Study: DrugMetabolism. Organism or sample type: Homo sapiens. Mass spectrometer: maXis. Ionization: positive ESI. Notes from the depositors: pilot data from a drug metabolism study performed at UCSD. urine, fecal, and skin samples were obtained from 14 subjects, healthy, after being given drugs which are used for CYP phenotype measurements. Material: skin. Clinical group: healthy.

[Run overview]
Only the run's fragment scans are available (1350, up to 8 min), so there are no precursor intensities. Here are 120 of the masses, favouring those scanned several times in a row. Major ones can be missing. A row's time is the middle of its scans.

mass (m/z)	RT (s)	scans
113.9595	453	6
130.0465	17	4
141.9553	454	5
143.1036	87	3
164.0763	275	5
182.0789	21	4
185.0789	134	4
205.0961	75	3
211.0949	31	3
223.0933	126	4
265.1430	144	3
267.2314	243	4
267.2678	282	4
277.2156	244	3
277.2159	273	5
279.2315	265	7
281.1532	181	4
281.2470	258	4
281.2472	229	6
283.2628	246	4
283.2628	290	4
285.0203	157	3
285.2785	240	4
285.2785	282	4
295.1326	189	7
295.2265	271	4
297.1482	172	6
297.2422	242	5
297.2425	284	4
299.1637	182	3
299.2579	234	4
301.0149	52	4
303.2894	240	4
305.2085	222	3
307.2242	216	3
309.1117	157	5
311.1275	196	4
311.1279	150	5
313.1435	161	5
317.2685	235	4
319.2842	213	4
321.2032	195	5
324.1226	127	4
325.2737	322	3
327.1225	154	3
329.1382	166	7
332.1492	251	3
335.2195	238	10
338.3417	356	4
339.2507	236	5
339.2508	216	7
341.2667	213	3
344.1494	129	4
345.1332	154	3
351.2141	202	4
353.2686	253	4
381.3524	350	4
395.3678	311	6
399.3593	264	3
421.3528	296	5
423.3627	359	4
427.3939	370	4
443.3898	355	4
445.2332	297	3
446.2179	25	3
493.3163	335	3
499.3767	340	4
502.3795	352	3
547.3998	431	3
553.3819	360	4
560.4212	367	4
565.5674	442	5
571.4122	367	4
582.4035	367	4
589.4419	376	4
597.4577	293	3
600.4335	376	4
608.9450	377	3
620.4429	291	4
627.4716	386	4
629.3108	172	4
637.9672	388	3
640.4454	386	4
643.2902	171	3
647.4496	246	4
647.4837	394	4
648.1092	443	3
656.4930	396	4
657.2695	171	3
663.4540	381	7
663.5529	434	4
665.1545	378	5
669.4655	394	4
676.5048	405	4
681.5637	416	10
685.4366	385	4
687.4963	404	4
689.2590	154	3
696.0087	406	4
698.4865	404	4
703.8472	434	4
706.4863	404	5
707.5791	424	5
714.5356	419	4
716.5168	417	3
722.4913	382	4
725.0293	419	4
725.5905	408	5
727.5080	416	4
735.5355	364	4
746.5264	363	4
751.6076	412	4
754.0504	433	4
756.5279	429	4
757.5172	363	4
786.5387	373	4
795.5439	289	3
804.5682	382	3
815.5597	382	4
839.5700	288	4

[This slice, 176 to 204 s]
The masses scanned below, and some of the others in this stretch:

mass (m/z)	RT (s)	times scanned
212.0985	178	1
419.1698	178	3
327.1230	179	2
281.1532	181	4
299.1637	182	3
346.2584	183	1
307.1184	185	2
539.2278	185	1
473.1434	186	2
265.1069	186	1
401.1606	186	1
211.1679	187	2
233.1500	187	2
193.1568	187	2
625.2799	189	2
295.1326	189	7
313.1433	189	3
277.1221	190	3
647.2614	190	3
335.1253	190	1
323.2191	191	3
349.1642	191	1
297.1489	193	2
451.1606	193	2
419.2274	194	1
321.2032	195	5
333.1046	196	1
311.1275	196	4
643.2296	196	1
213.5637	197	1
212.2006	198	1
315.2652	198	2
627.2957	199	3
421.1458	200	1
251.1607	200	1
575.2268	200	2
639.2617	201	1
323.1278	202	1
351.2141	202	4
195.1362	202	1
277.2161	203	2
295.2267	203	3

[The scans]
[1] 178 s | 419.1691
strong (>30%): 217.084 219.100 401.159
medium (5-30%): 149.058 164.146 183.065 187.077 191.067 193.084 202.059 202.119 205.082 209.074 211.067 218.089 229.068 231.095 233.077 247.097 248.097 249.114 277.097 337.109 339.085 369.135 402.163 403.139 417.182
Ion formula probably C22H27O8+.
Peak formulas, by exact mass: 403.139 C21H23O8+ (loss of CH4); 401.159 C22H25O7+ (loss of H2O); 369.135 C21H21O6+; 339.085 C19H15O6+; 337.109 C20H17O5+; 247.097 C14H15O4+; 229.068 C10H13O6+; 219.100 C13H15O3+; 217.084 C13H13O3+; 193.084 C11H13O3+; 183.065 C9H11O4+; 149.058 C9H9O2+

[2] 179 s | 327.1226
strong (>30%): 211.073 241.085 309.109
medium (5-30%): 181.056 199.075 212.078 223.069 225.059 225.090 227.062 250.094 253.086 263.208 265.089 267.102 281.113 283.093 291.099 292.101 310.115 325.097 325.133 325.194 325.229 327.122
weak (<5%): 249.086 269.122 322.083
The ion is C19H19O5+.
Peak formulas, by exact mass: 327.122 C19H19O5+ precursor; 309.109 C19H17O4+ (loss of H2O); 291.099 C19H15O3+ (loss of 2 H2O); 283.093 C17H15O4+ (loss of C2H4O); 267.102 C17H15O3+ (loss of C2H4O2); 253.086 C16H13O3+ (loss of C3H6O2); 241.085 C15H13O3+ (loss of C4H6O2); 225.090 C15H13O2+; 211.073 C14H11O2+; 199.075 C13H11O2+

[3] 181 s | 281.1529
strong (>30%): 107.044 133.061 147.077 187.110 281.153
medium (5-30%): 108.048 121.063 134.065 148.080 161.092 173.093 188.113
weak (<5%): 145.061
Ion formula probably C19H21O2+. A better scan would help confirm this. Some main peaks are unassigned, so the spectrum may be mixed.

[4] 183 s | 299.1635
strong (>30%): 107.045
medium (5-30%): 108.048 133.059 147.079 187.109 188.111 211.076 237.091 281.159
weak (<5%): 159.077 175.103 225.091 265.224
Likely formula C19H22O3 ([M+H]+, ion C19H23O3+). Some main peaks are unassigned, so the spectrum may be mixed.

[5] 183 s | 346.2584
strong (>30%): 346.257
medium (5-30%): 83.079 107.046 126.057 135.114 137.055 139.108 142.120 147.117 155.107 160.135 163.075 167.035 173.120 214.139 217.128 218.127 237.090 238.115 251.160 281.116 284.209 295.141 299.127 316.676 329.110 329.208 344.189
The ion is C18H36NO5+. A better scan would help confirm this. Some main peaks are unassigned, so the spectrum may be mixed.

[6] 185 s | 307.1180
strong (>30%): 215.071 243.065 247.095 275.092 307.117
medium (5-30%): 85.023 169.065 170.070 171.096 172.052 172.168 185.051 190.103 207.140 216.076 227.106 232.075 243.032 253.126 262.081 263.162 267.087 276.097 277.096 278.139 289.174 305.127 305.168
Ion formula probably C16H19O6+.
Peak formulas, by exact mass: 307.117 C16H19O6+ precursor; 275.092 C15H15O5+ (loss of CH4O); 267.087 C13H15O6+ (loss of C3H4); 247.095 C14H15O4+ (loss of C2H4O2); 243.065 C14H11O4+; 227.106 C15H15O2+ (loss of CH4O4); 215.071 C13H11O3+ (loss of C3H8O3); 169.065 C12H9O+

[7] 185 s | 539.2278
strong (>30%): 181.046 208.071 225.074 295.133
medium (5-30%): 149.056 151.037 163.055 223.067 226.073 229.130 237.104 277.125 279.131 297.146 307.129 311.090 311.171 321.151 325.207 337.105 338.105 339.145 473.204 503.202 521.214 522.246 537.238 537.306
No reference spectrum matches. Formula: undetermined. Neutral losses: H2O to 521.214, 2 H2O to 503.202.

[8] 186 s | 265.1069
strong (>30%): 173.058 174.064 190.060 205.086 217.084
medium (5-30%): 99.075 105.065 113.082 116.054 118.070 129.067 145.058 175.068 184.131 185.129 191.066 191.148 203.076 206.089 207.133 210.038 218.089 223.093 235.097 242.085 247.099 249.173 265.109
The ion is C14H17O5+. A better scan would help confirm this.
Peak formulas, by exact mass: 265.109 C14H17O5+ precursor; 235.097 C13H15O4+ (loss of CH2O); 217.084 C13H13O3+ (loss of CH4O2); 205.086 C12H13O3+ (loss of C2H4O2); 173.058 C11H9O2+ (loss of C3H8O3)

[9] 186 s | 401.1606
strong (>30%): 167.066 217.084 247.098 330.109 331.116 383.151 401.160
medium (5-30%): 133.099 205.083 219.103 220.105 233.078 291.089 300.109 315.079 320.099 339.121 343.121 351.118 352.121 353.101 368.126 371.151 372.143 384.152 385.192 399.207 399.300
Ion formula probably C22H25O7+.

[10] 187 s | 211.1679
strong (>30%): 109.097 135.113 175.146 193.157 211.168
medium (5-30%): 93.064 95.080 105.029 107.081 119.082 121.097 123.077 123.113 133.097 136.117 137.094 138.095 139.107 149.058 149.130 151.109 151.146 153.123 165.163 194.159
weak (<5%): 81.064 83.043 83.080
The ion is C13H23O2+. A better scan would help confirm this. Some main peaks are unassigned, so the spectrum may be mixed.

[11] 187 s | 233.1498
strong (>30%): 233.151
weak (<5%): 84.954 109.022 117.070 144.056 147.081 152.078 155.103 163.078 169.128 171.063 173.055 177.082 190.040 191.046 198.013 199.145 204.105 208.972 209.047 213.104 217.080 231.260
The ion is C13H22NaO2+. Another ion of the same compound would help confirm this.

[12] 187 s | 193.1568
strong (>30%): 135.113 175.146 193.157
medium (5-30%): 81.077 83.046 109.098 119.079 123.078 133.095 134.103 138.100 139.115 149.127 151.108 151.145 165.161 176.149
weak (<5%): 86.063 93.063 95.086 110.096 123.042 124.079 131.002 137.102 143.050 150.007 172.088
Ion formula probably C13H21O+. A better scan would help confirm this.

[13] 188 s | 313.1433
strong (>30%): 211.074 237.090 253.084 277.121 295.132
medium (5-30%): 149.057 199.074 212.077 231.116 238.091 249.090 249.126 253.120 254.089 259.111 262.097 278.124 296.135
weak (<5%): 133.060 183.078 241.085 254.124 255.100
The ion is C19H21O4+.
Peak formulas, by exact mass: 295.132 C19H19O3+ (loss of H2O); 277.121 C19H17O2+ (loss of 2 H2O); 259.111 C19H15O+ (loss of 3 H2O); 255.100 C16H15O3+ (loss of C3H6O); 253.120 C17H17O2+ (loss of C2H4O2); 253.084 C16H13O3+ (loss of C3H8O); 249.126 C18H17O+ (loss of CH2O2 + H2O); 249.090 C17H13O2+; 241.085 C15H13O3+ (loss of C4H8O); 237.090 C16H13O2+ (loss of C3H8O2); 231.116 C18H15+; 211.074 C14H11O2+; 199.074 C13H11O2+; 183.078 C13H11O+

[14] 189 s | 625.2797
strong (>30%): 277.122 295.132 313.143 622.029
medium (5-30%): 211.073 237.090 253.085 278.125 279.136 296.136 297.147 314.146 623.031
The ion is C38H41O8+.
Peak formulas, by exact mass: 313.143 C19H21O4+; 297.147 C19H21O3+; 295.132 C19H19O3+; 279.136 C19H19O2+; 277.122 C19H17O2+; 253.085 C16H13O3+; 237.090 C16H13O2+; 211.073 C14H11O2+

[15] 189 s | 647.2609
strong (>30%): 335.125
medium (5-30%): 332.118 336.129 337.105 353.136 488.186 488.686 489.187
The ion is C38H40NaO8+.

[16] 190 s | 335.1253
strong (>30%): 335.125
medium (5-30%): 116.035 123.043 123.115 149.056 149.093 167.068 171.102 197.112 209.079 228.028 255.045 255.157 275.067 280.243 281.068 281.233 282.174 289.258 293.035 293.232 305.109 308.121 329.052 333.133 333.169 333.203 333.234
The ion is C19H20NaO4+. Another ion of the same compound would help confirm this.

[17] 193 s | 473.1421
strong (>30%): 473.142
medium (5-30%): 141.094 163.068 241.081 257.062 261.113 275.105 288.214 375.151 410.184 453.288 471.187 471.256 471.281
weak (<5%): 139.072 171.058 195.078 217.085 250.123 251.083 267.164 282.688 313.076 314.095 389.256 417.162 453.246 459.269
Ion formula probably C22H26NaO10+. Another ion of the same compound would help confirm this.

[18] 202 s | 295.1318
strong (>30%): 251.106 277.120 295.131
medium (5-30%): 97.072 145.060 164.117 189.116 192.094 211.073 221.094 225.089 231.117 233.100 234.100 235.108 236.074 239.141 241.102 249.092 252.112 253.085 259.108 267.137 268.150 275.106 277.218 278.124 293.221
Ion formula probably C19H19O3+.
Peak formulas, by exact mass: 295.131 C19H19O3+ precursor; 277.120 C19H17O2+ (loss of H2O); 267.137 C18H19O2+ (loss of CO); 259.108 C19H15O+ (loss of 2 H2O); 253.085 C16H13O3+ (loss of C3H6); 251.106 C17H15O2+ (loss of C2H4O); 249.092 C17H13O2+ (loss of C2H6O); 241.102 C19H13+ (loss of 3 H2O); 239.141 C17H19O+ (loss of C2O2); 231.117 C18H15+ (loss of CH2O2 + H2O); 225.089 C15H13O2+ (loss of C4H6O); 221.094 C16H13O+ (loss of C3H6O2); 211.073 C14H11O2+ (loss of C5H8O)

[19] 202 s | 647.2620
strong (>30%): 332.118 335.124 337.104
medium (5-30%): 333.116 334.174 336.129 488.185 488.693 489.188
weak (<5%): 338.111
Ion formula probably C38H40NaO8+.

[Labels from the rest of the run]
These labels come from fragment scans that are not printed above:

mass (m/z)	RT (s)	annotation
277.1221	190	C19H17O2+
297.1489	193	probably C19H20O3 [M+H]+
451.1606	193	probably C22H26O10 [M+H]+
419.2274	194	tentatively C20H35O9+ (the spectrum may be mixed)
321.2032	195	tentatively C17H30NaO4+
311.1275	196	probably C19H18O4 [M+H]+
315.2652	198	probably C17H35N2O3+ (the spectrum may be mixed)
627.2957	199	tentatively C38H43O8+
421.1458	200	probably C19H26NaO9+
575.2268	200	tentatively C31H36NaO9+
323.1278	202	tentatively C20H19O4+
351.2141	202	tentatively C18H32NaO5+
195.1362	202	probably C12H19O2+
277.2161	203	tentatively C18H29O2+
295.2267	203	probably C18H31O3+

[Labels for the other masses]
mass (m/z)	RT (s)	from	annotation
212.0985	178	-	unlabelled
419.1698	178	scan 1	tentatively C22H27O8+
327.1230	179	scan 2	C19H19O5+
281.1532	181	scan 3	tentatively C19H21O2+ (the spectrum may be mixed)
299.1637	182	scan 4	probably C19H22O3 [M+H]+ (the spectrum may be mixed)
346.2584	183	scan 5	probably C18H36NO5+ (the spectrum may be mixed)
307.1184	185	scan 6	tentatively C16H19O6+
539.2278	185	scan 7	unlabelled
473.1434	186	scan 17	tentatively C22H26NaO10+
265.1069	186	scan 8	probably C14H17O5+
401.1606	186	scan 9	tentatively C22H25O7+
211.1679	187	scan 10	probably C13H23O2+ (the spectrum may be mixed)
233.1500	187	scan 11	probably C13H22NaO2+
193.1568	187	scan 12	tentatively C13H21O+
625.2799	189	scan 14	C38H41O8+
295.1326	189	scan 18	tentatively C19H19O3+
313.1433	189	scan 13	C19H21O4+
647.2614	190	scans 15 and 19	C38H40NaO8+
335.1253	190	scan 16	probably C19H20NaO4+
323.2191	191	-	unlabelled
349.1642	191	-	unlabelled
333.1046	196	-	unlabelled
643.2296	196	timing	probably [2M+Na]+ of the molecule that gives 311.1275 (C19H18O4)
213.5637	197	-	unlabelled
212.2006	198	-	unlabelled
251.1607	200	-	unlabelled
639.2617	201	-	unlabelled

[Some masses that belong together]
- At 196 s, 2 masses probably come from one molecule, C19H18O4: 311.1275 [M+H]+ and 643.2296 [2M+Na]+.